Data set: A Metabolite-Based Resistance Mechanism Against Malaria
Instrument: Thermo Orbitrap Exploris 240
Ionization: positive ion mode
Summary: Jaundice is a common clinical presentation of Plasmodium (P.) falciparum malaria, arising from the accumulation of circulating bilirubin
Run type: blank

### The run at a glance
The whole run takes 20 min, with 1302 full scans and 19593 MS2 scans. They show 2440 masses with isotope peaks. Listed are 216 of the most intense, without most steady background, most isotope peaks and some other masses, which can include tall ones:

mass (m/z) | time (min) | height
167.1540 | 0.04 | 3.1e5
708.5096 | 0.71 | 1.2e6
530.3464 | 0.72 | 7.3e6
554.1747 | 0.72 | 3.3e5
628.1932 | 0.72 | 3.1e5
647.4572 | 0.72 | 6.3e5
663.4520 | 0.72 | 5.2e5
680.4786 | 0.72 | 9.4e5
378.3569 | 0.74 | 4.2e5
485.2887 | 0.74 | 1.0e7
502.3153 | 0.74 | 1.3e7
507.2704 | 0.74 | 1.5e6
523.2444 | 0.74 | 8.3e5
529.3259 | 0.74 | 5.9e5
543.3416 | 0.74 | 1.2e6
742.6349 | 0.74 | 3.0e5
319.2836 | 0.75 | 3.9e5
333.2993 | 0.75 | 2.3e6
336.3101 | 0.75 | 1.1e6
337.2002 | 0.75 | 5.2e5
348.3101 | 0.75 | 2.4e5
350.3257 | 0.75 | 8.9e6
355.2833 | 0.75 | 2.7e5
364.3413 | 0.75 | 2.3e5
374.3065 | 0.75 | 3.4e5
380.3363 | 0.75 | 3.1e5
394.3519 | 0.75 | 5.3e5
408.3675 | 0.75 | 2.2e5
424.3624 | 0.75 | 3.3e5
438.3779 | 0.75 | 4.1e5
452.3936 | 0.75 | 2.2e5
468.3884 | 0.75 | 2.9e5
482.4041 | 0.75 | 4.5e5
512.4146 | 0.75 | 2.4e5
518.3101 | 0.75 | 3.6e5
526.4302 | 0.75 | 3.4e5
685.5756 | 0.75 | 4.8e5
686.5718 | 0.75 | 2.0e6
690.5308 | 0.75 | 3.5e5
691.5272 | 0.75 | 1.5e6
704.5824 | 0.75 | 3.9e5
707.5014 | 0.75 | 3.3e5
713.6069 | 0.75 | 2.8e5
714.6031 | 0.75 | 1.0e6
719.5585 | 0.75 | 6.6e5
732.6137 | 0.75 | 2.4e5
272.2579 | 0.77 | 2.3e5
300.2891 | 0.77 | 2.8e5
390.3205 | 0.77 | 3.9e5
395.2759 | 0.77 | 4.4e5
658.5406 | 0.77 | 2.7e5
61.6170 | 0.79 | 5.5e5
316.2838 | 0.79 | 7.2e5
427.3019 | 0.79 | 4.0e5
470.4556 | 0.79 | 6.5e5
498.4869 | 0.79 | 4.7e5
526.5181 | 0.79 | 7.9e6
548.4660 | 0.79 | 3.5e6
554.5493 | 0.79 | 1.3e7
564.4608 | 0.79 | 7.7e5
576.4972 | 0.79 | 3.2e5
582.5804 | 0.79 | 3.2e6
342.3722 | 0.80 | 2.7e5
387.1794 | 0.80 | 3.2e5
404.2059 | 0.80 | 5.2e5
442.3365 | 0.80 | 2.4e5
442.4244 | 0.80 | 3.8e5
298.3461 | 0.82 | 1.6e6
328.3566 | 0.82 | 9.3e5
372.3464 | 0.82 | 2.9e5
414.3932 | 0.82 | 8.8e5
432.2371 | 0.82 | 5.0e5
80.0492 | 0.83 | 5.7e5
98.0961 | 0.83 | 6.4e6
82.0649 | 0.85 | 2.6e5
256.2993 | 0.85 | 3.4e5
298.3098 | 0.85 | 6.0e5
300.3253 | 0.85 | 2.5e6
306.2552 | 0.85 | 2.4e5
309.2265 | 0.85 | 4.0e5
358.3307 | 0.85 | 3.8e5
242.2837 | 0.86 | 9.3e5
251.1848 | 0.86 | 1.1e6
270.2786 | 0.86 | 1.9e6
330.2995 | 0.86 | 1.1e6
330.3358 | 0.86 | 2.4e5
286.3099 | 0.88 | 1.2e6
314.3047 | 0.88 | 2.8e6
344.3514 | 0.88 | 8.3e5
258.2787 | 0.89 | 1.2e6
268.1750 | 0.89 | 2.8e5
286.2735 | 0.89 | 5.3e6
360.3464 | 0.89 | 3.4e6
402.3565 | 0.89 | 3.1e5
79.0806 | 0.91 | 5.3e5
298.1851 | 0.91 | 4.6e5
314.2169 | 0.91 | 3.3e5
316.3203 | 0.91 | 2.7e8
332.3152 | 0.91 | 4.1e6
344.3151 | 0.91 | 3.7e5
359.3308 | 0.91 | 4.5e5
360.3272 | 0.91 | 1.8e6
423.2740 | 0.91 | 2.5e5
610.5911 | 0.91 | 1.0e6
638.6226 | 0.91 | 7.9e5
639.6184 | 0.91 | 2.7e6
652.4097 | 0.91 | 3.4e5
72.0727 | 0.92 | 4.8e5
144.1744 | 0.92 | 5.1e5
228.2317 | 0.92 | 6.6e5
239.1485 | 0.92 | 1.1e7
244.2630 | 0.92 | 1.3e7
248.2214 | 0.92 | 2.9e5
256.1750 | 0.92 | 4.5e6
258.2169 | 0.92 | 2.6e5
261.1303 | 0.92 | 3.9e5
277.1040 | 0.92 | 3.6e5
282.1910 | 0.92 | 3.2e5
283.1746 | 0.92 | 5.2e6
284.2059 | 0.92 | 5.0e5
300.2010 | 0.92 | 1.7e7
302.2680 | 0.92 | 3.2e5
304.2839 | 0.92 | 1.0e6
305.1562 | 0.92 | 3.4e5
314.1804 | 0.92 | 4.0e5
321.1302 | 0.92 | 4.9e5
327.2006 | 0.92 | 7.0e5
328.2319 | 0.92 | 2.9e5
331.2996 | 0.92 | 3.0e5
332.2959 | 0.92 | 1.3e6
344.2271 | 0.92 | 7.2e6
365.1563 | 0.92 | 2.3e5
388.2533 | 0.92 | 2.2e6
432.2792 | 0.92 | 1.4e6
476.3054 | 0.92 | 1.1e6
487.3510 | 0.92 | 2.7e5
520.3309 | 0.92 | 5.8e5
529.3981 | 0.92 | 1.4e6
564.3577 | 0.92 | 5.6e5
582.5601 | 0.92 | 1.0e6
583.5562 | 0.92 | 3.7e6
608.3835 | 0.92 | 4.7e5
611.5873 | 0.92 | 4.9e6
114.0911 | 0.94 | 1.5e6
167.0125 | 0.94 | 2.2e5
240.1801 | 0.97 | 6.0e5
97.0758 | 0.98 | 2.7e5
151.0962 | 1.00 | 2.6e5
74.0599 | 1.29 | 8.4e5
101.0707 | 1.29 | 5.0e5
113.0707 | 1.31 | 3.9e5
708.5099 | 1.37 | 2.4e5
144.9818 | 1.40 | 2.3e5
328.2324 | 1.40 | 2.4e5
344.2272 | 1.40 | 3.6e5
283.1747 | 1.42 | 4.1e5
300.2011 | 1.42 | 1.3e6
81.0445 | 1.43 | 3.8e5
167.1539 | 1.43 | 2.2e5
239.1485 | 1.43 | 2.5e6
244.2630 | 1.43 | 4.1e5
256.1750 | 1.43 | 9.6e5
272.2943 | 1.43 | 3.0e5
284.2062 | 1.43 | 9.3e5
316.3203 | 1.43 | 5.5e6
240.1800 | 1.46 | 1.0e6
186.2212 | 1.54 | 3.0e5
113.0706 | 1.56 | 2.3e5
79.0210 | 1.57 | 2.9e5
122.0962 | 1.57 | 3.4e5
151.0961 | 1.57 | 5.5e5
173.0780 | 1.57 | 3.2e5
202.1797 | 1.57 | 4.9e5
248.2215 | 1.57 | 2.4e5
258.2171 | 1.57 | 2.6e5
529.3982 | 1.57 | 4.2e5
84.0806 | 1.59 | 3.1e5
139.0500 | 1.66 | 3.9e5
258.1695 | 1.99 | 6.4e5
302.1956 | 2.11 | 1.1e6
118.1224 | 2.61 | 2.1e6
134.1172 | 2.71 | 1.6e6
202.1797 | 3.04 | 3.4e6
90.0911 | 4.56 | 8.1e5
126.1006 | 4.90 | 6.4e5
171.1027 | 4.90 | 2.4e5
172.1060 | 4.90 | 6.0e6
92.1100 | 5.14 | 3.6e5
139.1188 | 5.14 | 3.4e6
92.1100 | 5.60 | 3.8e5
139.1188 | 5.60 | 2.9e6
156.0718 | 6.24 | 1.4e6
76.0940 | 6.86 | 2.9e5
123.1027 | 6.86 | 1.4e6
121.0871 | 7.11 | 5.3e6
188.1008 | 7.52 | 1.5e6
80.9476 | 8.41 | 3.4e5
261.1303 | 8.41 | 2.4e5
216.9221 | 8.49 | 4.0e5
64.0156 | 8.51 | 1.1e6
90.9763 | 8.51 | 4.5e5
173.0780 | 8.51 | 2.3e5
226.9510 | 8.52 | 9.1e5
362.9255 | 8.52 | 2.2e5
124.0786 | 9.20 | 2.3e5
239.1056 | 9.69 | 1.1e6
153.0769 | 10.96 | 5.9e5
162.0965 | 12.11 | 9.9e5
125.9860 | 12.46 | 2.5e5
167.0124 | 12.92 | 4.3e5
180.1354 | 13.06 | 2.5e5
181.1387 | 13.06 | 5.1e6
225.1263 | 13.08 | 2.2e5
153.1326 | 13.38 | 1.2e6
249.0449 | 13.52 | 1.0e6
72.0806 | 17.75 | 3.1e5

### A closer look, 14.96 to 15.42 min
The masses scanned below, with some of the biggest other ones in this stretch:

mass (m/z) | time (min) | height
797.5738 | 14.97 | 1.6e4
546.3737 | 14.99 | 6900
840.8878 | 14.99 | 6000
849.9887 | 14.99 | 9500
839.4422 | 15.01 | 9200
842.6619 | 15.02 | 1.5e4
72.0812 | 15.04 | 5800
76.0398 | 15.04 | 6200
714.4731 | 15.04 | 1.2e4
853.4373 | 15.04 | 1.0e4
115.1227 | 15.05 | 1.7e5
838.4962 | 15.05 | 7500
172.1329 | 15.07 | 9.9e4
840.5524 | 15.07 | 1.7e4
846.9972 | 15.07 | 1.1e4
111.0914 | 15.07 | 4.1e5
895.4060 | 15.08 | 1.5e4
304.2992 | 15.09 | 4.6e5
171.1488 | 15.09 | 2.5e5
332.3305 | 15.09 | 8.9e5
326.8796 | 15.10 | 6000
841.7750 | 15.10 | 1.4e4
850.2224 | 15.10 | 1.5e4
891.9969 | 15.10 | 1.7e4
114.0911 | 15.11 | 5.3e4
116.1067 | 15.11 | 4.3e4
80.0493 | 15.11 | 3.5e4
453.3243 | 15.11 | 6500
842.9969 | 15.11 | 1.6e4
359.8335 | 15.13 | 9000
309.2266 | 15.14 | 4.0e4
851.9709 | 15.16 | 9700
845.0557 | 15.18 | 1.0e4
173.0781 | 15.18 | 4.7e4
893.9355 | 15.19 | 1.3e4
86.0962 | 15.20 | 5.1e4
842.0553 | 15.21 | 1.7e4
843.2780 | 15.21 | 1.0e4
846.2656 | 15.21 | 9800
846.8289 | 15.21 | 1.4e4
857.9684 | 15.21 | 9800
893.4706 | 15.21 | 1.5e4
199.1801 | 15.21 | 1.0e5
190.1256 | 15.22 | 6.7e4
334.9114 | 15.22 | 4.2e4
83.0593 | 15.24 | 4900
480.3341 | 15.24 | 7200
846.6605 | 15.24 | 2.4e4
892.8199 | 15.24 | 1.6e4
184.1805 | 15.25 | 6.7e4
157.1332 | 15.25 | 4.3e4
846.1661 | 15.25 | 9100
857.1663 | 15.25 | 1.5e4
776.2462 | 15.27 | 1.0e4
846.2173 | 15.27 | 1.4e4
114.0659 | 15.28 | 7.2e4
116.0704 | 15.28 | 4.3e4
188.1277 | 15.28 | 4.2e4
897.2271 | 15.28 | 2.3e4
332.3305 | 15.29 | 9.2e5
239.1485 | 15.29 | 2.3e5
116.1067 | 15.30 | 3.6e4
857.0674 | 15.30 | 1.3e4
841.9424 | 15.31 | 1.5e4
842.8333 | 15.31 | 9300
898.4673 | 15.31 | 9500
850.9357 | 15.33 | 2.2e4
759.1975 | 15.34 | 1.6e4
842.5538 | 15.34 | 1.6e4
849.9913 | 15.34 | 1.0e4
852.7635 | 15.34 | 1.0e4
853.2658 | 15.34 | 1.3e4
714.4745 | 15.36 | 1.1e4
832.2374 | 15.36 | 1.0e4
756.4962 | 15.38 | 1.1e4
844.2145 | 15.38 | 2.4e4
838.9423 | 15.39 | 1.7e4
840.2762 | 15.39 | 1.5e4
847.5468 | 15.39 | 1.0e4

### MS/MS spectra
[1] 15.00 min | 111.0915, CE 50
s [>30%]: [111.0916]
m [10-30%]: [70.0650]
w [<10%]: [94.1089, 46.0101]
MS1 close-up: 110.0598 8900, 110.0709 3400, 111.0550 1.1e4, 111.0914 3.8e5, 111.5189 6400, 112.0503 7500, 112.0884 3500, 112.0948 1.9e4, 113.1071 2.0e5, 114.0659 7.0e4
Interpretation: Ion formula C6H11N2+; adduct and structure open.
Peak assignments:
  70.0650 C4H8N+ (C2H3N lost)
  111.0916 precursor

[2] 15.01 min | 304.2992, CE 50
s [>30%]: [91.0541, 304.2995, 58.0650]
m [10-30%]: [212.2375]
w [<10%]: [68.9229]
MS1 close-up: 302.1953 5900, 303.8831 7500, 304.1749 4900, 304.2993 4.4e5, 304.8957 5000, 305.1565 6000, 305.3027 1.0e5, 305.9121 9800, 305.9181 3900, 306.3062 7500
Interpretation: [M]+ of C21H38N: Benzododecinium, CCCCCCCCCCCC[N+](C)(C)Cc1ccccc1, or an isomer much like it. Likely class: Benzene and substituted derivatives.
Peak assignments:
  58.0650 C3H8N+
  91.0541 C7H7+
  212.2375 C14H30N+ (C7H8 lost)
  304.2995 precursor

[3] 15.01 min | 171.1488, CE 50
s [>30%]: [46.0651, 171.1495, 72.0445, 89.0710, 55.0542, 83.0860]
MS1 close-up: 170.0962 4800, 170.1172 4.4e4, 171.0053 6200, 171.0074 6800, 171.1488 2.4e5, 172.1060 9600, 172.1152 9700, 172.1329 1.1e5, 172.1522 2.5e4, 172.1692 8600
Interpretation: [M+H]+ of C9H18N2O: 3-Cyclohexyl-1,1-dimethylurea, CN(C)C(=O)NC1CCCCC1.
Peak assignments:
  46.0651 C2H8N+
  55.0542 C4H7+
  72.0445 C3H6NO+ (C6H13N lost)
  83.0860 C6H11+ (*C1CCCCC1)
  89.0710 C3H9N2O+ (C6H10 lost)
  171.1495 precursor
Ranked candidates for C9H18N2O [M+H]+:
  3-Cyclohexyl-1,1-dimethylurea, CN(C)C(=O)NC1CCCCC1 (92%)
  something else (8%)

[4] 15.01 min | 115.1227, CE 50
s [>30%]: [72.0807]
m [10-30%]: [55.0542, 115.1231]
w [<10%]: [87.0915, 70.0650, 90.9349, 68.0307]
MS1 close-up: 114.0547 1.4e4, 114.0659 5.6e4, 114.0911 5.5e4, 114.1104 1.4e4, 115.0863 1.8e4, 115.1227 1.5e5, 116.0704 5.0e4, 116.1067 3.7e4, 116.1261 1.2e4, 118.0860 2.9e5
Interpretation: C6H15N2+; most likely C6H14N2 as [M+H]+. No structure assigned.
Peak assignments:
  55.0542 C4H7+ (C2H8N2 lost)
  70.0650 C4H8N+ (C2H7N lost)
  72.0807 C4H10N+ (C2H5N lost)
  87.0915 C4H11N2+ (C2H4 lost)
  115.1231 precursor
Ranked candidates for C6H14N2 [M+H]+:
  2,4,5-trimethylimidazolidine, CC1NC(C)C(C)N1 (5%)
  2-methyl-1,3-diazepane, CC1NCCCCN1 (4%)
  N'-ethenylbutane-1,4-diamine, C=CNCCCCN (4%)
  2-(aziridin-1-yl)-2-methylpropan-1-amine, CC(C)(CN)N1CC1 (3%)
  something else (84%)

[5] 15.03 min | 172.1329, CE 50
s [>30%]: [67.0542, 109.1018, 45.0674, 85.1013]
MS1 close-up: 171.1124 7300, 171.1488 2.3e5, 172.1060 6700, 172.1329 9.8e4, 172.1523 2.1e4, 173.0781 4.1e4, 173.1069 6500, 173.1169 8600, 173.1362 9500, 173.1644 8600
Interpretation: Ion formula C9H18NO2+; adduct and structure open.
Peak assignments:
  67.0542 C5H7+
  85.1013 C6H13+ (C3H5NO2 lost)
  109.1018 C8H13+ (CH5NO2 lost)

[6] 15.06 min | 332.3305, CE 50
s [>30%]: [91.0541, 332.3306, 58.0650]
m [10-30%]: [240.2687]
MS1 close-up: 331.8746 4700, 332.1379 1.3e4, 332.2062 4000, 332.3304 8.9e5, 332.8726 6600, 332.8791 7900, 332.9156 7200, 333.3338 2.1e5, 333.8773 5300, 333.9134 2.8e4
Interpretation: [M]+ of C23H42N: Benzyl-dimethyl-tetradecylammonium, CCCCCCCCCCCCCC[N+](C)(C)Cc1ccccc1, or an isomer much like it. Likely class: Benzene and substituted derivatives.
Peak assignments:
  58.0650 C3H8N+
  91.0541 C7H7+
  240.2687 C16H34N+ (C7H8 lost)
  332.3306 precursor

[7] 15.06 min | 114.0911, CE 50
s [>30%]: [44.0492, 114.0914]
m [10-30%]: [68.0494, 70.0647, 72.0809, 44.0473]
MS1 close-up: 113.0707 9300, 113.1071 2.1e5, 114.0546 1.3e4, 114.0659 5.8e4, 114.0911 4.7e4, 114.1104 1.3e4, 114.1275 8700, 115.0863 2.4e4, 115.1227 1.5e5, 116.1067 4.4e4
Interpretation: Ion formula C6H12NO+; adduct and structure open.
Peak assignments:
  44.0492 C2H6N+ (C4H6O lost)
  68.0494 C4H6N+ (C2H6O lost)
  70.0647 C4H8N+ (C2H4O lost)
  72.0809 C4H10N+ (C2H2O lost)
  114.0914 precursor
Ranked candidates for C6H11NO [M+H]+:
  1-Methyl-4-piperidone, CN1CCC(=O)CC1 (8%)
  N-acetylpyrrolidine, CC(=O)N1CCCC1 (4%)
  something else (88%)

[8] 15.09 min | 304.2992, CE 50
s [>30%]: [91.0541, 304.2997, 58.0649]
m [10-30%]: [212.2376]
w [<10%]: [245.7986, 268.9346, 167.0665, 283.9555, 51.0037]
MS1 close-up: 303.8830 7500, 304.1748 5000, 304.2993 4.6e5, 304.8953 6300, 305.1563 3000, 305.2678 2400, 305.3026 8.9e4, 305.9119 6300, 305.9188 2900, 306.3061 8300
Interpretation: Ion formula C21H38N+; adduct and structure open. Likely class: Benzene and substituted derivatives.
Peak assignments:
  58.0649 C3H8N+
  91.0541 C7H7+
  212.2376 C14H30N+ (C7H8 lost)
  304.2997 precursor

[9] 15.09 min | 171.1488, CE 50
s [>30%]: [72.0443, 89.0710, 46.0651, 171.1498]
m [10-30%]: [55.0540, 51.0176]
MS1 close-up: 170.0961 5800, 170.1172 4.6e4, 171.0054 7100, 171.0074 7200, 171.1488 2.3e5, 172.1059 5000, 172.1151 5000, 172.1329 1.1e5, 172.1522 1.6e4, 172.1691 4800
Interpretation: [M+H]+ of C9H18N2O: 3-Cyclohexyl-1,1-dimethylurea, CN(C)C(=O)NC1CCCCC1. Likely class: Organic carbonic acids and derivatives.
Peak assignments:
  46.0651 C2H8N+
  55.0540 C4H7+
  72.0443 C3H6NO+ (C6H13N lost)
  89.0710 C3H9N2O+ (C6H10 lost)
  171.1498 precursor
Ranked candidates for C9H18N2O [M+H]+:
  3-Cyclohexyl-1,1-dimethylurea, CN(C)C(=O)NC1CCCCC1 (91%)
  something else (9%)

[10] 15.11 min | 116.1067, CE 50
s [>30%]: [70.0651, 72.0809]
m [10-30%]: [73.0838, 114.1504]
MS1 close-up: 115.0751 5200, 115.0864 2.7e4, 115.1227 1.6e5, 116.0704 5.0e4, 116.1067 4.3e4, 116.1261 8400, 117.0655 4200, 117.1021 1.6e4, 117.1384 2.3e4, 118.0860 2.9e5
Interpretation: Ion formula C6H14NO+; adduct and structure open.
Peak assignments:
  70.0651 C4H8N+ (C2H6O lost)
  72.0809 C4H10N+ (C2H4O lost)

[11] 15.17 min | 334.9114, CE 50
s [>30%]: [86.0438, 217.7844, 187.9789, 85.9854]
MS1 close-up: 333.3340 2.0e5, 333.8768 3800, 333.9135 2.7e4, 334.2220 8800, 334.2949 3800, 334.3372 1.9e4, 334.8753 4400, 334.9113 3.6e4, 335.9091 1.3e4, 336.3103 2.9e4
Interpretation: Likely inorganic or metal-containing ion.

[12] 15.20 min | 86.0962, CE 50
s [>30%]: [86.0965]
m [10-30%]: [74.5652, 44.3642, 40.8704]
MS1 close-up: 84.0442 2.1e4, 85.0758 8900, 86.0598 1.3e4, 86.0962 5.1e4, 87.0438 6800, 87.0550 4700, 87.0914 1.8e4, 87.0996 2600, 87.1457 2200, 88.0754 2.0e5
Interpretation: Ion formula C5H12N+; adduct and structure open. A better scan would help confirm this.

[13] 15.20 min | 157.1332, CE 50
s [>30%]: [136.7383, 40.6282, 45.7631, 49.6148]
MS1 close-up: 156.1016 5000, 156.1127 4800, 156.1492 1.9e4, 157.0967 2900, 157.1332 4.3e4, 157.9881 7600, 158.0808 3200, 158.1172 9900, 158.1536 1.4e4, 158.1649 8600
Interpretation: Ion formula C8H17N2O+; adduct and structure open. A better scan would help confirm this. Some main peaks are unassigned, so the spectrum may be mixed.

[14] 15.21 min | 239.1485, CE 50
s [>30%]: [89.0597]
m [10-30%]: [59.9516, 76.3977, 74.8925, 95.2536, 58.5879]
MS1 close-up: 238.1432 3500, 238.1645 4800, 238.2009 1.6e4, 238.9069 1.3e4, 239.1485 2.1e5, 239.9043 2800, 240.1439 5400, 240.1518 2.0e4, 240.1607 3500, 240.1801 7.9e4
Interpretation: Ion formula C10H23O6+; adduct and structure open. Some main peaks are unassigned, so the spectrum may be mixed.

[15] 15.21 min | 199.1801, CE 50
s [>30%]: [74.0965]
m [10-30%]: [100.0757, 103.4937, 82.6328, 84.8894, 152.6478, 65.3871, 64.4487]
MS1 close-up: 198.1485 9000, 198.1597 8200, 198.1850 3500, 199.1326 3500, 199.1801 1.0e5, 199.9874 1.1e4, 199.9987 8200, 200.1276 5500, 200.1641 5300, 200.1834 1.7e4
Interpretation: C11H23N2O+; most likely C11H22N2O as [M+H]+. No structure assigned. Likely class: Organic carbonic acids and derivatives.
Peak assignments:
  74.0965 C4H12N+
  100.0757 C5H10NO+ (C6H13N lost)
Ranked candidates for C11H22N2O [M+H]+:
  3-cyclohexyl-1,1-diethylurea, CCN(CC)C(=O)NC1CCCCC1 (29%)
  something else (71%)

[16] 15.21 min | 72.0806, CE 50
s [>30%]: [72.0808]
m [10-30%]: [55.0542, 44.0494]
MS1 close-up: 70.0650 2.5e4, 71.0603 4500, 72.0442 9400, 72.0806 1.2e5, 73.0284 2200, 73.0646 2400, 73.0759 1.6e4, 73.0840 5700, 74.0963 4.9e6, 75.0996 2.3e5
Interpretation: C4H10N+; most likely C4H9N as [M+H]+. No structure assigned.
Peak assignments:
  44.0494 C2H6N+ (C2H4 lost)
  55.0542 C4H7+ (NH3 lost)
  72.0808 precursor
Ranked candidates for C4H9N [M+H]+:
  Pyrrolidine, C1CCNC1 (18%)
  butan-1-imine, CCCC=N (3%)
  something else (79%)

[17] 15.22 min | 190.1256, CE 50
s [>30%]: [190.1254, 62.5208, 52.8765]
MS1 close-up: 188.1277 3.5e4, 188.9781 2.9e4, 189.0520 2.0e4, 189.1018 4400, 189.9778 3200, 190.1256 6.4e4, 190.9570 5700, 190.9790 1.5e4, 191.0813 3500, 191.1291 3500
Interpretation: Ion formula C9H20NOS+; adduct and structure open. A better scan would help confirm this.

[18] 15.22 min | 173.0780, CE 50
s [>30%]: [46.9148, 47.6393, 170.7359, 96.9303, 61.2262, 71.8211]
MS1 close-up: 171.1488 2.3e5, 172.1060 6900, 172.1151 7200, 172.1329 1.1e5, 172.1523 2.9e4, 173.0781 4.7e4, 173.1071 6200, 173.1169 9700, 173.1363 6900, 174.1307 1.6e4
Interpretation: Ion formula C6H14NaO4+; adduct and structure open. Another ion of the same compound would help confirm this. Some main peaks are unassigned, so the spectrum may be mixed.

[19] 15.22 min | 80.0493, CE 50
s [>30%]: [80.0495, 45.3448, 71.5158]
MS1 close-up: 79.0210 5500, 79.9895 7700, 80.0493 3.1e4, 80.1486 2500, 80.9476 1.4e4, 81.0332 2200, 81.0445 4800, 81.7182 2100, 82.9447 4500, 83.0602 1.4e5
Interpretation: Ion formula C5H6N+; adduct and structure open. May be an in-source fragment.

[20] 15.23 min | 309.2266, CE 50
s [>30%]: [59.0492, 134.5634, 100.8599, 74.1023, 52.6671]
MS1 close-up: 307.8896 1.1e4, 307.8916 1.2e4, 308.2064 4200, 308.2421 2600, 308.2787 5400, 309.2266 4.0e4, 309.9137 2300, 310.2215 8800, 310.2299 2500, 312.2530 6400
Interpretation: Ion formula probably C15H33O6+. Some main peaks are unassigned, so the spectrum may be mixed.

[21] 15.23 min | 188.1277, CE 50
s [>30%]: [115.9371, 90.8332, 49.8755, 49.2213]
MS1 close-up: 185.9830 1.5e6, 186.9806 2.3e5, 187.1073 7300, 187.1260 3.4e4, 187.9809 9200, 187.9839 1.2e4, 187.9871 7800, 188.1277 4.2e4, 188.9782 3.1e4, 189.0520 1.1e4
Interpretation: Ion formula probably C9H18NO3+. Another ion of the same compound would help confirm this. Some main peaks are unassigned, so the spectrum may be mixed.

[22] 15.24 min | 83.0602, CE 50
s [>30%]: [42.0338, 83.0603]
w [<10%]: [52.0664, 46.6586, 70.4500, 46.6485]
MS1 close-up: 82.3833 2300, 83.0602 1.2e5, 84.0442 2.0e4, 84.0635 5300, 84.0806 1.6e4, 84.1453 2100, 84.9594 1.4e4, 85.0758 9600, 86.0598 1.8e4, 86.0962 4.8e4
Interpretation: Ion formula C4H7N2+; adduct and structure open. A better scan would help confirm this.
Peak assignments:
  42.0338 C2H4N+ (C2H3N lost)
  83.0603 precursor

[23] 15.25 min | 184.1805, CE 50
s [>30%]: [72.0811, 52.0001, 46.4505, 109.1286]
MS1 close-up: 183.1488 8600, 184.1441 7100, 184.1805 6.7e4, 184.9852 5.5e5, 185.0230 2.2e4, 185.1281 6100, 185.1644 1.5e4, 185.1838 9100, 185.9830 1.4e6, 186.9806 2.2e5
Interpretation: Ion formula C10H22N3+; adduct and structure open. A better scan would help confirm this. Some main peaks are unassigned, so the spectrum may be mixed.

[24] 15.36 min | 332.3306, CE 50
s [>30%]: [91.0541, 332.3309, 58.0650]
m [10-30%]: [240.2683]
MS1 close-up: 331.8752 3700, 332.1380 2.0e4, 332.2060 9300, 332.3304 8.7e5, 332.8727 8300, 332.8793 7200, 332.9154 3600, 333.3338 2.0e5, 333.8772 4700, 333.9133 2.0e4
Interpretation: Ion formula C23H42N+; adduct and structure open. Likely class: Benzene and substituted derivatives.
Peak assignments:
  58.0650 C3H8N+
  91.0541 C7H7+
  240.2683 C16H34N+ (C7H8 lost)
  332.3309 precursor

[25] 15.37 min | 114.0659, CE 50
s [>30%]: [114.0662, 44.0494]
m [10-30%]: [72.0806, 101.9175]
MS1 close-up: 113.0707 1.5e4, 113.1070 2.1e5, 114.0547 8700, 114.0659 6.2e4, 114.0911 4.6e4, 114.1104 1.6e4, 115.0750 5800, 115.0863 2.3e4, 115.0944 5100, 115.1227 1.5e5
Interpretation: C4H8N3O+; most likely C4H7N3O as [M+H]+. No structure assigned. The spectrum may be mixed.
Peak assignments:
  44.0494 C2H6N+ (C2H2N2O lost)
  114.0662 precursor
Ranked candidates for C4H7N3O [M+H]+:
  Creatinine, CN1CC(=O)NC1=N (26%)
  something else (74%)

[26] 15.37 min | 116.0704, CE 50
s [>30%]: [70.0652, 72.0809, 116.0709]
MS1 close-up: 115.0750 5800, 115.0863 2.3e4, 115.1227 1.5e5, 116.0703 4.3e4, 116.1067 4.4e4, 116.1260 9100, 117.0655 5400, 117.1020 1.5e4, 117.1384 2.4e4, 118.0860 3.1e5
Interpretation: C5H10NO2+; most likely C5H9NO2 as [M+H]+. No structure assigned.
Peak assignments:
  70.0652 C4H8N+ (CH2O2 lost)
  72.0809 C4H10N+ (CO2 lost)
  116.0709 precursor
Ranked candidates for C5H9NO2 [M+H]+:
  Proline, O=C(O)C1CCCN1 (14%)
  3,5-dimethyl-1,3-oxazolidin-2-one, CC1CN(C)C(=O)O1 (5%)
  something else (81%)

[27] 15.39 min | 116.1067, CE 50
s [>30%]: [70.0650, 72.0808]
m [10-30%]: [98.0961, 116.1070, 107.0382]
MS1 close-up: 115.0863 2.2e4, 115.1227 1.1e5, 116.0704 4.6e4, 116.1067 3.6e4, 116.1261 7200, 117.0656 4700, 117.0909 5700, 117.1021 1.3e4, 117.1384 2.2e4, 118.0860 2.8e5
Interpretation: Ion formula C6H14NO+; adduct and structure open.
Peak assignments:
  70.0650 C4H8N+ (C2H6O lost)
  72.0808 C4H10N+ (C2H4O lost)
  98.0961 C6H12N+ (H2O lost)
  116.1070 precursor

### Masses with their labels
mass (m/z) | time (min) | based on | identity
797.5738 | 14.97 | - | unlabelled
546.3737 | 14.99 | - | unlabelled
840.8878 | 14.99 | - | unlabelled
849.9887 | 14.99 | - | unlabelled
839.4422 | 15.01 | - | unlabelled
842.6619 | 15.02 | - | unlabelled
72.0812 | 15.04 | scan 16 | probably C4H9N [M+H]+
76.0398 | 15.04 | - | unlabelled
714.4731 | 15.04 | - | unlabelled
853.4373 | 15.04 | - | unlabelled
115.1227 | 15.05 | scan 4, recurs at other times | probably C6H14N2 [M+H]+ (perhaps background, or a peak's tail)
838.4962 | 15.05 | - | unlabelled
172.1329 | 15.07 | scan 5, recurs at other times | C9H18NO2+ (perhaps background, or a peak's tail)
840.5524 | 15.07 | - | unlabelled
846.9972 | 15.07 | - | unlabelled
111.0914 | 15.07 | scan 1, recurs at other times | C6H11N2+ (perhaps background, or a peak's tail)
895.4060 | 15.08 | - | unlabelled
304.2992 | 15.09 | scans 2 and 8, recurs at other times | Benzododecinium or an isomer, C21H38N [M]+, usually a lab contaminant (perhaps background, or a peak's tail)
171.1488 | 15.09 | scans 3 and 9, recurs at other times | 3-Cyclohexyl-1,1-dimethylurea, C9H18N2O [M+H]+ (perhaps background, or a peak's tail)
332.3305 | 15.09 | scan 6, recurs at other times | Benzyl-dimethyl-tetradecylammonium or an isomer, C23H42N [M]+, usually a lab contaminant (perhaps background, or a peak's tail)
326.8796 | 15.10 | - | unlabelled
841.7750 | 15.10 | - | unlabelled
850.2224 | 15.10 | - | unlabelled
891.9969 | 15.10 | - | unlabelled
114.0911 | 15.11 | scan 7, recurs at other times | C6H12NO+ (perhaps background, or a peak's tail)
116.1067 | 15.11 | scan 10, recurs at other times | C6H14NO+ (perhaps background, or a peak's tail)
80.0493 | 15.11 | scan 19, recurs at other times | probably C5H6N+ (perhaps background, or a peak's tail)
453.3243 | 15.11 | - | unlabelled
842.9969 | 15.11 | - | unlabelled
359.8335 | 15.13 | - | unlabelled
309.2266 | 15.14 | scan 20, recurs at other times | tentatively C15H33O6+ (the spectrum may be mixed) (perhaps background, or a peak's tail)
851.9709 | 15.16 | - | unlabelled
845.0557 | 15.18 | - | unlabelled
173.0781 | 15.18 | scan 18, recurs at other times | probably C6H14NaO4+ (the spectrum may be mixed) (perhaps background, or a peak's tail)
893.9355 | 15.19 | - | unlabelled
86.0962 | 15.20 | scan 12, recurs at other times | probably C5H12N+ (perhaps background, or a peak's tail)
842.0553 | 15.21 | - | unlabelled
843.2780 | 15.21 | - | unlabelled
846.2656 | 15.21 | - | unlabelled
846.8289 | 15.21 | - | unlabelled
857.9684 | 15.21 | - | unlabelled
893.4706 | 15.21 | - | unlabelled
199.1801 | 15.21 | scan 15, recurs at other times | probably C11H22N2O [M+H]+ (perhaps background, or a peak's tail)
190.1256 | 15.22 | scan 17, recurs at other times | probably C9H20NOS+ (perhaps background, or a peak's tail)
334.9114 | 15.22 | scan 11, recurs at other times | probably an inorganic or metal-containing ion (perhaps background, or a peak's tail)
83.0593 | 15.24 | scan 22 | probably C4H7N2+
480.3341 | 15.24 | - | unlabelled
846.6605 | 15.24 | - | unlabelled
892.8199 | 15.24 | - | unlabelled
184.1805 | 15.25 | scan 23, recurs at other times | probably C10H22N3+ (the spectrum may be mixed) (perhaps background, or a peak's tail)
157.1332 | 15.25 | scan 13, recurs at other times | probably C8H17N2O+ (the spectrum may be mixed) (perhaps background, or a peak's tail)
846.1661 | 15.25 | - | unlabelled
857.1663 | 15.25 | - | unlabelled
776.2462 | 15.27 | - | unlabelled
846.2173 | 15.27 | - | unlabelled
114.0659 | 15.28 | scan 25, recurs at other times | probably C4H7N3O [M+H]+ (the spectrum may be mixed) (perhaps background, or a peak's tail)
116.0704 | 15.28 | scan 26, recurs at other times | probably C5H9NO2 [M+H]+ (perhaps background, or a peak's tail)
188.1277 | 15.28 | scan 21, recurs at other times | tentatively C9H18NO3+ (the spectrum may be mixed) (perhaps background, or a peak's tail)
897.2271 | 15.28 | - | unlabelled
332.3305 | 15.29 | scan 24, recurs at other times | C23H42N+ (perhaps background, or a peak's tail)
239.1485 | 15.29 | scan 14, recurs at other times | probably C10H23O6+ (the spectrum may be mixed) (perhaps background, or a peak's tail)
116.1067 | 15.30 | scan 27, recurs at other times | C6H14NO+ (perhaps background, or a peak's tail)
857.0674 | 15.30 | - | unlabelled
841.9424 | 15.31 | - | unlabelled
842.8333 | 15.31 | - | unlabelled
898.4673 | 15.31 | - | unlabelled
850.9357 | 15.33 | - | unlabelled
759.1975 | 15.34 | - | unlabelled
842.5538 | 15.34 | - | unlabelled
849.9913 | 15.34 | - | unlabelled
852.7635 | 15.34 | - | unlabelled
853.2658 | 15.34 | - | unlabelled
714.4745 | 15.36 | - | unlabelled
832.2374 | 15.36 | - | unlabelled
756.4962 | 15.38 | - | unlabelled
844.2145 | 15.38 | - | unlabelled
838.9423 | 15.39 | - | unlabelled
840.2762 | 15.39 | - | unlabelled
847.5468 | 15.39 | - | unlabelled